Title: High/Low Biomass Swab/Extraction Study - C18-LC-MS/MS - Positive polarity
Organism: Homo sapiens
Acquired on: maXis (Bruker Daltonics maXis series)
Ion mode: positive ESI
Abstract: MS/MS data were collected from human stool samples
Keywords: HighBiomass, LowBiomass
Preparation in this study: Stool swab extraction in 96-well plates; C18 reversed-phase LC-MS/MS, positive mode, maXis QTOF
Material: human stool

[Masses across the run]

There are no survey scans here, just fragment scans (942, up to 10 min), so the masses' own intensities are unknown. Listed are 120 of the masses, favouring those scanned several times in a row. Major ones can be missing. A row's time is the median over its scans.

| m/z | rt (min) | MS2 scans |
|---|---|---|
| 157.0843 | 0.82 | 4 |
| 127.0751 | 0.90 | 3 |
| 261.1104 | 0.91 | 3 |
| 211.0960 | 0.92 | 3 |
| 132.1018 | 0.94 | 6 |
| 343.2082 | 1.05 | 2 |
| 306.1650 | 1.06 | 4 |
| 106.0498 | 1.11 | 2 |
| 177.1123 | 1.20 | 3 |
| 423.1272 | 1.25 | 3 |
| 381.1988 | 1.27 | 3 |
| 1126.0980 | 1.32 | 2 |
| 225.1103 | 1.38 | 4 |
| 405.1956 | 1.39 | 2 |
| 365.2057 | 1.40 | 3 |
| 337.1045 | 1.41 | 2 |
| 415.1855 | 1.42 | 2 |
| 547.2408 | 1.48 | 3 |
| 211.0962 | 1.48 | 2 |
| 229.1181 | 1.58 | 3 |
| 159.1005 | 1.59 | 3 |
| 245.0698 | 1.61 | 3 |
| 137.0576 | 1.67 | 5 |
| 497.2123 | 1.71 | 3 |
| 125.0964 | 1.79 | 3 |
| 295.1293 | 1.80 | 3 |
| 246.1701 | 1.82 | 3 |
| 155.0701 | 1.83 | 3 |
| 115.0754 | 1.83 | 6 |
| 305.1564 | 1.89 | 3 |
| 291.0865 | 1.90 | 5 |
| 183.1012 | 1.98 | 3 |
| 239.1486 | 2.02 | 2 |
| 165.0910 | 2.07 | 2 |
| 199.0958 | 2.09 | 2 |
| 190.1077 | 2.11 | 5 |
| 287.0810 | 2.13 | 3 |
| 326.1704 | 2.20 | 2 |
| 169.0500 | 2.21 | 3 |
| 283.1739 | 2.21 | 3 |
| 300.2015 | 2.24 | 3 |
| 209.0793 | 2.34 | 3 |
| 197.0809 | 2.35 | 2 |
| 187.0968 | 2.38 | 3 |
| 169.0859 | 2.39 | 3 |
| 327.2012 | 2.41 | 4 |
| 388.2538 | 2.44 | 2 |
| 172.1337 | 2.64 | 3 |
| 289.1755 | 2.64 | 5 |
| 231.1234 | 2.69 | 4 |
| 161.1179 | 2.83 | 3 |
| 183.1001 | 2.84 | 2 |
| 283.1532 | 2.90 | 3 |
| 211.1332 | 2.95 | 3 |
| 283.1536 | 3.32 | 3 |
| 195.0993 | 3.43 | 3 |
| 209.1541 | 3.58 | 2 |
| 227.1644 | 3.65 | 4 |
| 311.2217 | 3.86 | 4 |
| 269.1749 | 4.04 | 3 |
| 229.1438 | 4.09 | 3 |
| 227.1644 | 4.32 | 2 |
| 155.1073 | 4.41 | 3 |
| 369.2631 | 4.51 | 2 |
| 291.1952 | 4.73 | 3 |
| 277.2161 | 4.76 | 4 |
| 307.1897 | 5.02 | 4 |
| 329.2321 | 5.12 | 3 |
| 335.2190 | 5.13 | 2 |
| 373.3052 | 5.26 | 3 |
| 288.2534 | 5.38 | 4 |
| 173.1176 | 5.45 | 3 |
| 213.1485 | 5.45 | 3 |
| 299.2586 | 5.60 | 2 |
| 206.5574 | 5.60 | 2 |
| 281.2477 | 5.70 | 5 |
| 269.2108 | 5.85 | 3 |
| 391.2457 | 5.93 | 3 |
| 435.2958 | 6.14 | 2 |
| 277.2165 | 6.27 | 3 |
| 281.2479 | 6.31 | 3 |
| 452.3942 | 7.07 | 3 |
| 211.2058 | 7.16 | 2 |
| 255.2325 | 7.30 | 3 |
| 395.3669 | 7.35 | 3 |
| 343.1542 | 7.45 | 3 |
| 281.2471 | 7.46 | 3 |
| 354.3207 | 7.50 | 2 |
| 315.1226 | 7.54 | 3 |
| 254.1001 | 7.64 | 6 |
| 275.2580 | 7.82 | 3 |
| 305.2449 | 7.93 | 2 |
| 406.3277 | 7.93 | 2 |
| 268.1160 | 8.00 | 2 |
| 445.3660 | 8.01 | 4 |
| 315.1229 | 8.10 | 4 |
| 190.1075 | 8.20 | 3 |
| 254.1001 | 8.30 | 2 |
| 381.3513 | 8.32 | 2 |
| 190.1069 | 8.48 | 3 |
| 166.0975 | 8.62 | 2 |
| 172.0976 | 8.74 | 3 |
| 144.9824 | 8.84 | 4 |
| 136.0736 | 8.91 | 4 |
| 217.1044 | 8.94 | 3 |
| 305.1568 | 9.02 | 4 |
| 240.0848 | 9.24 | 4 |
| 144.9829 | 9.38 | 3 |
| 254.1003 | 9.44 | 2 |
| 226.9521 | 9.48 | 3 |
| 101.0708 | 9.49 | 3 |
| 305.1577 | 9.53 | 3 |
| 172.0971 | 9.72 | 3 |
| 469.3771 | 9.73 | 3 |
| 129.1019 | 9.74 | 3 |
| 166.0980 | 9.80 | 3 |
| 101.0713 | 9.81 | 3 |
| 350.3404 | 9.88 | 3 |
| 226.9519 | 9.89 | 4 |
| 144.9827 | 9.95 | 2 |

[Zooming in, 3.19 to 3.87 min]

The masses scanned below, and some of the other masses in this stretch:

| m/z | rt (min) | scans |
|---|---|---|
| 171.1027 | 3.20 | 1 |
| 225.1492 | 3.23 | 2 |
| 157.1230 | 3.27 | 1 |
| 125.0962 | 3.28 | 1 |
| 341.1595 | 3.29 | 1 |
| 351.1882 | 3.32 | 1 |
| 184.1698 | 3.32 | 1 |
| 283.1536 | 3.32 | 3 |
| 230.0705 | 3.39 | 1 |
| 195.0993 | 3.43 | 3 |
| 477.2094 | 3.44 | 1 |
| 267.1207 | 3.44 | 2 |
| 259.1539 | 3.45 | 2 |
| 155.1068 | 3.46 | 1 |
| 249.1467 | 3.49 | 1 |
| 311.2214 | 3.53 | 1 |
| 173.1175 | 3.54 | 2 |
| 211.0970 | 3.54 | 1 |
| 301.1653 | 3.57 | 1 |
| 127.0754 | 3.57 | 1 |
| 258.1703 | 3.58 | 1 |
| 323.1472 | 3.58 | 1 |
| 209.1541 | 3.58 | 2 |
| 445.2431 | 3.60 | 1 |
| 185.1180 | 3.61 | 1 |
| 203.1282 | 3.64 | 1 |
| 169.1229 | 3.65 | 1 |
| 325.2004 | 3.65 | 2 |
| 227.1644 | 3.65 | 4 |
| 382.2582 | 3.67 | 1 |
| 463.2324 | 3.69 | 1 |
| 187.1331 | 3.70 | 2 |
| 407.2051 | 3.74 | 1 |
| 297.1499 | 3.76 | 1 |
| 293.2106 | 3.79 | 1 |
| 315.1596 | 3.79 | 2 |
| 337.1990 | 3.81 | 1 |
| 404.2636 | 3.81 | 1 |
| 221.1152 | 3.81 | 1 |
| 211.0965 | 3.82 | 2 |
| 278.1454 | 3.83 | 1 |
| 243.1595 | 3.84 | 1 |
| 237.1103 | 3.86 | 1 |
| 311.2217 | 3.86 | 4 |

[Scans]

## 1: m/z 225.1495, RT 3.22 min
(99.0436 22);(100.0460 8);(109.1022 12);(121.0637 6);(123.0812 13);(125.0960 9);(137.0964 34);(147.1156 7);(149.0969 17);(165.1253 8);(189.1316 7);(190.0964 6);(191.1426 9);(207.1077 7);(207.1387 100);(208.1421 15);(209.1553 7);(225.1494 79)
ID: C13H21O3+; most likely C13H20O3 as [M+H]+. No structure assigned.
Peak formulas, by exact mass:
99.0436 C5H7O2+ (loss of C8H14O)
109.1022 C8H13+ (loss of C5H8O3)
121.0637 C8H9O+ (loss of C5H12O2)
123.0812 C8H11O+ (loss of C5H10O2)
125.0960 C8H13O+ (loss of C5H8O2)
137.0964 C9H13O+ (loss of C4H8O2)
147.1156 C11H15+ (loss of C2H6O3)
149.0969 C10H13O+ (loss of C3H8O2)
207.1387 C13H19O2+ (loss of H2O)
225.1494 precursor

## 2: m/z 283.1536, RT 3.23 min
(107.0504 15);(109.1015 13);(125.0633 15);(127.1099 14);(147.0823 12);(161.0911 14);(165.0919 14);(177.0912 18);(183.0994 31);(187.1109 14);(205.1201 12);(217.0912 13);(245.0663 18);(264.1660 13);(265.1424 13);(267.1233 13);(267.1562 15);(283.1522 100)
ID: Best ion formula, uncertain: C15H23O5+.

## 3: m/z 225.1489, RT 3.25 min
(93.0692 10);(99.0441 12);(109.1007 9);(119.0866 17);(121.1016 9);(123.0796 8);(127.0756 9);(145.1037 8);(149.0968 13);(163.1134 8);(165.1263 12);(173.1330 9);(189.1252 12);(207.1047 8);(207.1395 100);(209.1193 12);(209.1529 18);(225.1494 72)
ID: C13H21O3+; most likely C13H20O3 as [M+H]+. No structure assigned.
Peak formulas, by exact mass:
93.0692 C7H9+ (loss of C6H12O3)
99.0441 C5H7O2+ (loss of C8H14O)
109.1007 C8H13+ (loss of C5H8O3)
119.0866 C9H11+ (loss of C4H10O3)
121.1016 C9H13+ (loss of C4H8O3)
123.0796 C8H11O+ (loss of C5H10O2)
127.0756 C7H11O2+ (loss of C6H10O)
149.0968 C10H13O+ (loss of C3H8O2)
163.1134 C11H15O+ (loss of C2H6O2)
165.1263 C11H17O+ (loss of C2H4O2)
207.1395 C13H19O2+ (loss of H2O)
209.1193 C12H17O3+ (loss of CH4)
225.1494 precursor

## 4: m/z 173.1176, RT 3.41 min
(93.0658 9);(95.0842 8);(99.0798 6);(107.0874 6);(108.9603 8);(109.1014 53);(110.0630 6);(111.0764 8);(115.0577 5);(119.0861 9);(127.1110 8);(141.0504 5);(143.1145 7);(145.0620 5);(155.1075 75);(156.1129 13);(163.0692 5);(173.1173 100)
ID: C9H17O3+; most likely C9H16O3 as [M+H]+. No structure assigned.
Peak formulas, by exact mass:
95.0842 C7H11+ (loss of C2H6O3)
99.0798 C6H11O+ (loss of C3H6O2)
109.1014 C8H13+ (loss of CH2O2 + H2O)
119.0861 C9H11+ (loss of 3 H2O)
127.1110 C8H15O+ (loss of CH2O2)
155.1075 C9H15O2+ (loss of H2O)
173.1173 precursor

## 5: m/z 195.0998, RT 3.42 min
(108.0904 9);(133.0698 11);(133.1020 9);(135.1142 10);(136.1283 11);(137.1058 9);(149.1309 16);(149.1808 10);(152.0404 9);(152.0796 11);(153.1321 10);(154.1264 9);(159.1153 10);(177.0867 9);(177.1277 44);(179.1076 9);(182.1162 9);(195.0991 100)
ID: The ion is C9H16NaO3+. This ion alone may not settle the call.

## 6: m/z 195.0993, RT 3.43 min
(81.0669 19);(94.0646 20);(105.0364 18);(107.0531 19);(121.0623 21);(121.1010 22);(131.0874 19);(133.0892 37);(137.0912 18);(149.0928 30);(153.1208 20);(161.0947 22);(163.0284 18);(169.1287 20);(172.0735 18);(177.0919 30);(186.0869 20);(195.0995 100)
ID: The ion is C9H16NaO3+. This ion alone may not settle the call. Some main peaks are unassigned, so the spectrum may be mixed.

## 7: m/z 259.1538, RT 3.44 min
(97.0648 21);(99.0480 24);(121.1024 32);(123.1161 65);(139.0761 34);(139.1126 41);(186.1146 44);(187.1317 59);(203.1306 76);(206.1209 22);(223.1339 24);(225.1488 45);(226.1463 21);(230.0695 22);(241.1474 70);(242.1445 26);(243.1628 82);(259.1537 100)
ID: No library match. Formula: undetermined. Losses from the precursor: 2 H2O to 223.1339. Small ions: 121.1024 C9H13+.

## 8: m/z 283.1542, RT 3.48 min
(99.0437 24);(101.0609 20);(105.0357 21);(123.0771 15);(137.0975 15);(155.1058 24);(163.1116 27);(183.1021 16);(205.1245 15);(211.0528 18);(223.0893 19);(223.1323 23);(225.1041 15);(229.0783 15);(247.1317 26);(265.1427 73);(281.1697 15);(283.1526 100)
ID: The ion is C15H23O5+.

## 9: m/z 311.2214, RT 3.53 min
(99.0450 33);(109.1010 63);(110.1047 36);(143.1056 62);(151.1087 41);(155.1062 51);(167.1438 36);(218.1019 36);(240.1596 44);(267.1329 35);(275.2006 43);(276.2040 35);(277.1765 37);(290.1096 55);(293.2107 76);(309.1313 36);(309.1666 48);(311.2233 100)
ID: Best ion formula, uncertain: C18H31O4+.

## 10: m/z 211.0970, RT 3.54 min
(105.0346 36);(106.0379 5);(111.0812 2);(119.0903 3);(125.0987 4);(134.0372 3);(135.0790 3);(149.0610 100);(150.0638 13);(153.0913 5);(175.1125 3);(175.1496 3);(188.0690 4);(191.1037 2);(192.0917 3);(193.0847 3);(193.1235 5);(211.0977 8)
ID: Likely 2-(2-Hydroxyethoxy)ethyl benzoate, O=C(OCCOCCO)c1ccccc1 (C11H14O4, [M+H]+). Class: Benzene and substituted derivatives. A better scan would help confirm this.
Candidates for C11H14O4 [M+H]+, with the chance of each:
2-(2-Hydroxyethoxy)ethyl benzoate, O=C(OCCOCCO)c1ccccc1 0.75
none of these 0.25
Peak formulas, by exact mass:
105.0346 C7H5O+ benzoyl
149.0610 C9H9O2+ (*CCOC(=O)c1ccccc1)
153.0913 C9H13O2+ (loss of C2H2O2)
211.0977 precursor

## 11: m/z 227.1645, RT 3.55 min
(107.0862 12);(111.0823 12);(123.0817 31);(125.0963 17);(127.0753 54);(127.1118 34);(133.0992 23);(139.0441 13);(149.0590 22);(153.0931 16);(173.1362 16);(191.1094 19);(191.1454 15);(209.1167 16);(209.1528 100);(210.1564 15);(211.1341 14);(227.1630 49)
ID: The ion is C13H23O3+.
Peak formulas, by exact mass:
107.0862 C8H11+ (loss of C5H12O3)
123.0817 C8H11O+ (loss of C5H12O2)
125.0963 C8H13O+ (loss of C5H10O2)
127.0753 C7H11O2+ (loss of C6H12O)
127.1118 C8H15O+ (loss of C5H8O2)
209.1528 C13H21O2+ (loss of H2O)
211.1341 C12H19O3+ (loss of CH4)
227.1630 precursor

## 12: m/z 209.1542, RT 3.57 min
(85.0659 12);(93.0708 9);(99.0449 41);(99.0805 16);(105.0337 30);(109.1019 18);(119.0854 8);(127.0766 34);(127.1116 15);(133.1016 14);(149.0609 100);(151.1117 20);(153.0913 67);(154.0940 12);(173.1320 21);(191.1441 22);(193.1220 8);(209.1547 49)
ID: C13H21O2+; most likely C13H20O2 as [M+H]+. No structure assigned.
Candidates for C13H20O2 [M+H]+, with the chance of each:
CC(=O)C=CC12OC1(C)CCCC2(C)C 0.06
hydroxy-beta-ionone, CC(=O)C=CC1=C(C)CC(O)CC1(C)C 0.04
none of these 0.90
Peak formulas, by exact mass:
85.0659 C5H9O+ (loss of C8H12O)
93.0708 C7H9+ (loss of C6H12O2)
99.0449 C5H7O2+ (loss of C8H14)
99.0805 C6H11O+ (loss of C7H10O)
105.0337 C7H5O+
109.1019 C8H13+ (loss of C5H8O2)
119.0854 C9H11+ (loss of C4H10O2)
127.0766 C7H11O2+ (loss of C6H10)
127.1116 C8H15O+ (loss of C5H6O)
133.1016 C10H13+ (loss of C3H8O2)
151.1117 C10H15O+ (loss of C3H6O)
153.0913 C9H13O2+ (loss of C4H8)
173.1320 C13H17+ (loss of 2 H2O)
191.1441 C13H19O+ (loss of H2O)
193.1220 C12H17O2+ (loss of CH4)
209.1547 precursor

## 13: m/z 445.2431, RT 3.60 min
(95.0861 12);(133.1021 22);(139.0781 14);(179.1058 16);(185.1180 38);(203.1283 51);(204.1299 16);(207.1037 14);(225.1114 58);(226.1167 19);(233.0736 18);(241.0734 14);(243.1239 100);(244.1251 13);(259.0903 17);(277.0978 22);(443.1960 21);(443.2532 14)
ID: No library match. Formula: undetermined. Small ions: 133.1021 C10H13+, 95.0861 C7H11+.

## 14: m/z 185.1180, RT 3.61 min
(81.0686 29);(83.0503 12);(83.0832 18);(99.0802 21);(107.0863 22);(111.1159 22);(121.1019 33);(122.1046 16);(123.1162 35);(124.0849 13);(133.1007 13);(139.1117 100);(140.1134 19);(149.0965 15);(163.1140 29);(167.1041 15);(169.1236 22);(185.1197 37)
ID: The ion is C10H17O3+.
Peak formulas, by exact mass:
81.0686 C6H9+ (loss of C4H8O3)
83.0503 C5H7O+ (loss of C5H10O2)
99.0802 C6H11O+ (loss of C4H6O2)
107.0863 C8H11+ (loss of C2H6O3)
111.1159 C8H15+ (loss of C2H2O3)
121.1019 C9H13+ (loss of CH2O2 + H2O)
123.1162 C9H15+ (loss of CH2O3)
139.1117 C9H15O+ (loss of CH2O2)
149.0965 C10H13O+ (loss of 2 H2O)

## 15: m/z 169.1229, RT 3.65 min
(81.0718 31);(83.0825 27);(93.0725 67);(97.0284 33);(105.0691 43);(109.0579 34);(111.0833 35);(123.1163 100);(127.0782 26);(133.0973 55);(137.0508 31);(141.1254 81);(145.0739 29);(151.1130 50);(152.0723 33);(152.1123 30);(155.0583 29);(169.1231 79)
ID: The ion is C10H17O2+. Some main peaks are unassigned, so the spectrum may be mixed.

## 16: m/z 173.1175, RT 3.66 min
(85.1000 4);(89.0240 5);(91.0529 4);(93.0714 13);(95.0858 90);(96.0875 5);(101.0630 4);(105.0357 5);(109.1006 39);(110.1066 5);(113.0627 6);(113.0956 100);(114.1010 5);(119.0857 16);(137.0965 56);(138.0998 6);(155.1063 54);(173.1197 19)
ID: C9H17O3+; most likely C9H16O3 as [M+H]+. No structure assigned.
Peak formulas, by exact mass:
85.1000 C6H13+ (loss of C3H4O3)
89.0240 C3H5O3+ (loss of C6H12)
91.0529 C7H7+
93.0714 C7H9+
95.0858 C7H11+ (loss of C2H6O3)
109.1006 C8H13+ (loss of CH2O2 + H2O)
113.0956 C7H13O+ (loss of C2H4O2)
119.0857 C9H11+ (loss of 3 H2O)
137.0965 C9H13O+ (loss of 2 H2O)
155.1063 C9H15O2+ (loss of H2O)

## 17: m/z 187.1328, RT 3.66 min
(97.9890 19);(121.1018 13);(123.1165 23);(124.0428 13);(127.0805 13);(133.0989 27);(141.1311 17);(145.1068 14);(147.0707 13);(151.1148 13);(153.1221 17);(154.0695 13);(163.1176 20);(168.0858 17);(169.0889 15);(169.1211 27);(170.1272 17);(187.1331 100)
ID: Best ion formula, uncertain: C10H19O3+. Possibly formed in the source. Some main peaks are unassigned, so the spectrum may be mixed.

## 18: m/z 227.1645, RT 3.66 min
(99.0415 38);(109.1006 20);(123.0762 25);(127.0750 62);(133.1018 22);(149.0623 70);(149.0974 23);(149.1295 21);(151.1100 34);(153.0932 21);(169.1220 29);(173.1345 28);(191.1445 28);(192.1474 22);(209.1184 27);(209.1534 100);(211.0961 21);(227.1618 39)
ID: The ion is C13H23O3+. Some main peaks are unassigned, so the spectrum may be mixed.

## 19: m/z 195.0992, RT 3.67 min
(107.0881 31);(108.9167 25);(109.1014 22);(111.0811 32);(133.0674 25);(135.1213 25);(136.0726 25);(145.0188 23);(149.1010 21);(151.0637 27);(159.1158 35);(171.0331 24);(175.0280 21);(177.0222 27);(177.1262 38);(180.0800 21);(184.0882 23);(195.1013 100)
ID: The ion is C9H16NaO3+. This ion alone may not settle the call. Some main peaks are unassigned, so the spectrum may be mixed.

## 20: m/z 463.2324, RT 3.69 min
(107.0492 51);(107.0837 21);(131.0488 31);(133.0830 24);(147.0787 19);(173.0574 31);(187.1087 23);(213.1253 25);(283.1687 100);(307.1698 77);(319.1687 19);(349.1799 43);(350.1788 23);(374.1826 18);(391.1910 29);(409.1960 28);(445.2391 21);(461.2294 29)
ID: Best ion formula, uncertain: C25H35O8+. This spectrum alone may not be enough to confirm it.

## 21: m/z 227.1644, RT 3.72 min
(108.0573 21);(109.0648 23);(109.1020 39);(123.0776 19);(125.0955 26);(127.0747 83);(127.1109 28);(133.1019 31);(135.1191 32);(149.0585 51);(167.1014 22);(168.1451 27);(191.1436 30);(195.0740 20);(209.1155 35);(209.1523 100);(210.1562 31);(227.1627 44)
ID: The ion is C13H23O3+.

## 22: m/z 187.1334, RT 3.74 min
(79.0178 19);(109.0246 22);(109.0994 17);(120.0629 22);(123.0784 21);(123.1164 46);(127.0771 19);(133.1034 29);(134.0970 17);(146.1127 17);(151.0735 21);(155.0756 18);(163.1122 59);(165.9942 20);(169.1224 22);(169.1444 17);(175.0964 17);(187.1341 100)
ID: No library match. Formula: undetermined. Losses from the precursor: H2O to 169.1224, CH2O2 + H2O to 123.1164.

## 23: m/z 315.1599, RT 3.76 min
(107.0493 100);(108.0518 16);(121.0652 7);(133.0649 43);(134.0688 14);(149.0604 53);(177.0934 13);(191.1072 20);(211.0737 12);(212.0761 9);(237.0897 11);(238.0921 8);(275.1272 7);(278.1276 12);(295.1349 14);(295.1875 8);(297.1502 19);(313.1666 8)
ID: Likely Platyphyllonol, O=C(CCc1ccc(O)cc1)CC(O)CCc1ccc(O)cc1 or a close isomer (C19H22O4, [M+H]+). Class: Diarylheptanoids.
Candidates for C19H22O4 [M+H]+, with the chance of each:
Platyphyllonol, O=C(CCc1ccc(O)cc1)CC(O)CCc1ccc(O)cc1 0.33
none of these 0.67
Peak formulas, by exact mass:
107.0493 C7H7O+
121.0652 C8H9O+ (loss of C11H14O3)
133.0649 C9H9O+ (loss of C10H14O3)
149.0604 C9H9O2+ (loss of C10H14O2)
191.1072 C12H15O2+ (loss of C7H8O2)
211.0737 C14H11O2+ (loss of C5H12O2)
237.0897 C16H13O2+
275.1272 C16H19O4+ (loss of C3H4)
297.1502 C19H21O3+ (loss of H2O)

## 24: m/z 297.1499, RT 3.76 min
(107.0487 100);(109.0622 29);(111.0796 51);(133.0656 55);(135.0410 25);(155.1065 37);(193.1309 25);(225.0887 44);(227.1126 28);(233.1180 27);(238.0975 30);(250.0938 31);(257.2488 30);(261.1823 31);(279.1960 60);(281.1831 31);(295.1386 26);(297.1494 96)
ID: Best ion formula, uncertain: C19H21O3+. Some main peaks are unassigned, so the spectrum may be mixed.

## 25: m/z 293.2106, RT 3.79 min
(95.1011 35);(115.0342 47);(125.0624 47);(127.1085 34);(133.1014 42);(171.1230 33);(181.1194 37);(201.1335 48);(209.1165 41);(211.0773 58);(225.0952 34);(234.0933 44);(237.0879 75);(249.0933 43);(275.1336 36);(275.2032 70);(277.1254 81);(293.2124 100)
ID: Best ion formula, uncertain: C18H29O3+. A better scan would help confirm this. Some main peaks are unassigned, so the spectrum may be mixed.

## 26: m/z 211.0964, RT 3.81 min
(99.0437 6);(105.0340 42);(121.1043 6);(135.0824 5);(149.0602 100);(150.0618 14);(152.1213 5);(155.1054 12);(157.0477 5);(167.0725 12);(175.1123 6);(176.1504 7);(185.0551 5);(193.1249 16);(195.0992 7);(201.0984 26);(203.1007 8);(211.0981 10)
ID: C11H15O4+; most likely C11H14O4 as [M+H]+. No structure assigned.
Candidates for C11H14O4 [M+H]+, with the chance of each:
2-(2-Hydroxyethoxy)ethyl benzoate, O=C(OCCOCCO)c1ccccc1 0.39
none of these 0.61
Peak formulas, by exact mass:
99.0437 C5H7O2+ (loss of C6H8O2)
105.0340 C7H5O+ (loss of C4H10O3)
149.0602 C9H9O2+ (loss of C2H6O2)
155.1054 C9H15O2+ (loss of C2O2)
211.0981 precursor

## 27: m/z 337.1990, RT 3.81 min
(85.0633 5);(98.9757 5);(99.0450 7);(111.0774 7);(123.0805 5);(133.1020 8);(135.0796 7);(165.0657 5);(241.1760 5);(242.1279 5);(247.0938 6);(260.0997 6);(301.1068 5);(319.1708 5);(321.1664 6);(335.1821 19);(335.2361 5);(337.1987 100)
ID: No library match. Formula: undetermined. Small ions: 133.1020 C10H13+.

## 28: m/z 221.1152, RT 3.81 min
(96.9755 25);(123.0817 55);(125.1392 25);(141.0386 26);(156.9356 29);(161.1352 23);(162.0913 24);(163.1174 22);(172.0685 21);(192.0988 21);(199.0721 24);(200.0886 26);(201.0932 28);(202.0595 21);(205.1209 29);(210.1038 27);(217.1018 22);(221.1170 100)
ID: The ion is C11H18NaO3+. This ion alone may not settle the call. Some main peaks are unassigned, so the spectrum may be mixed.

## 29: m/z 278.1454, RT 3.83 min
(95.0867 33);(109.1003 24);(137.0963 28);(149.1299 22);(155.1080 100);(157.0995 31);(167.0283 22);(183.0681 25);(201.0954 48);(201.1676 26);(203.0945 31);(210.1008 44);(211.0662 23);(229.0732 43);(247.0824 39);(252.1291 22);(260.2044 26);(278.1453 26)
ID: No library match. Formula: undetermined. Small ions: 155.1080 C9H15O2+, 95.0867 C7H11+.

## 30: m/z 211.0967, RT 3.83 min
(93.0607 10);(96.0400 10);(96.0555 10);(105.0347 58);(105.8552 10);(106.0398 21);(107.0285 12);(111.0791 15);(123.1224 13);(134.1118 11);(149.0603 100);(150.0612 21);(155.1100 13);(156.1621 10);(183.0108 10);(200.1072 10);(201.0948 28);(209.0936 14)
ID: C11H15O4+; most likely C11H14O4 as [M+H]+. No structure assigned.

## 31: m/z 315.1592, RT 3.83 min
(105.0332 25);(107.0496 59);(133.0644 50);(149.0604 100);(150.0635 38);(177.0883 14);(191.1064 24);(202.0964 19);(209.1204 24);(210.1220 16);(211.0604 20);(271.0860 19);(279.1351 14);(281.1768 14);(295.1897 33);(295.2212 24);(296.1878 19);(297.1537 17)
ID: C19H23O4+; most likely C19H22O4 as [M+H]+. No structure assigned. Some main peaks are unassigned, so the spectrum may be mixed.

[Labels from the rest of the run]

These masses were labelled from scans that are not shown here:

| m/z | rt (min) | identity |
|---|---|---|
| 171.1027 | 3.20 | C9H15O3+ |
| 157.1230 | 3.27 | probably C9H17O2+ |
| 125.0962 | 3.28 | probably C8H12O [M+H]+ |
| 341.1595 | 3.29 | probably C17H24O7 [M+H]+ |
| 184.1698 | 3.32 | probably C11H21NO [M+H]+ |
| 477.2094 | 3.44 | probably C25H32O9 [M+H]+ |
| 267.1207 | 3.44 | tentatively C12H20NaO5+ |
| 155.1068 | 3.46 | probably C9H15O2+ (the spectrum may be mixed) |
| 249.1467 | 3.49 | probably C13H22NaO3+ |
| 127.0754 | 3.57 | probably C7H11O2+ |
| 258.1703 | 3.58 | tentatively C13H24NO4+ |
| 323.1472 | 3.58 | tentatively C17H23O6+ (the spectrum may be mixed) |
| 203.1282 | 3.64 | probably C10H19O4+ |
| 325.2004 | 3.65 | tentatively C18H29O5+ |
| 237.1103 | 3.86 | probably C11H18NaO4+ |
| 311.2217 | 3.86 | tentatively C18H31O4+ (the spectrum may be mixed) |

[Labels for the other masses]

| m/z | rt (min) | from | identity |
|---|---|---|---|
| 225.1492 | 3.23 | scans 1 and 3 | probably C13H20O3 [M+H]+ |
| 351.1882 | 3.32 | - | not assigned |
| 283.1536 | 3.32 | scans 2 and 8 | tentatively C15H23O5+ |
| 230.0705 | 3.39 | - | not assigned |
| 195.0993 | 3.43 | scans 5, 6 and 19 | probably C9H16NaO3+ |
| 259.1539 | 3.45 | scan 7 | not assigned |
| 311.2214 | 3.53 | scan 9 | tentatively C18H31O4+ |
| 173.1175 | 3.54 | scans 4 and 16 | probably C9H16O3 [M+H]+ |
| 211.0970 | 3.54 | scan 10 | likely 2-(2-Hydroxyethoxy)ethyl benzoate, C11H14O4 [M+H]+, usually a lab contaminant |
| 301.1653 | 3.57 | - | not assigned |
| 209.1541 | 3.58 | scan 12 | probably C13H20O2 [M+H]+ |
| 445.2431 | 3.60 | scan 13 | not assigned |
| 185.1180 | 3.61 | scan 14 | C10H17O3+ |
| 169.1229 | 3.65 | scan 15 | probably C10H17O2+ (the spectrum may be mixed) |
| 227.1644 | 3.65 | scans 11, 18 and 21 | C13H23O3+ |
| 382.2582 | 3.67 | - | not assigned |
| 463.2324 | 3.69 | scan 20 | tentatively C25H35O8+ |
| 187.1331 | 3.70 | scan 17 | tentatively C10H19O3+ (the spectrum may be mixed) |
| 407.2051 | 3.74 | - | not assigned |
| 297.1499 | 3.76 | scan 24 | tentatively C19H21O3+ (the spectrum may be mixed) |
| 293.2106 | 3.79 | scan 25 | tentatively C18H29O3+ (the spectrum may be mixed) |
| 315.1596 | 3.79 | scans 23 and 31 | likely Platyphyllonol or an isomer, C19H22O4 [M+H]+ |
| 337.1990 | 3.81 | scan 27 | not assigned |
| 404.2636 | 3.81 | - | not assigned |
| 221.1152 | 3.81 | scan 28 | probably C11H18NaO3+ (the spectrum may be mixed) |
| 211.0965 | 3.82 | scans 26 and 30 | probably C11H14O4 [M+H]+ |
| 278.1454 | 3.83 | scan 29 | not assigned |
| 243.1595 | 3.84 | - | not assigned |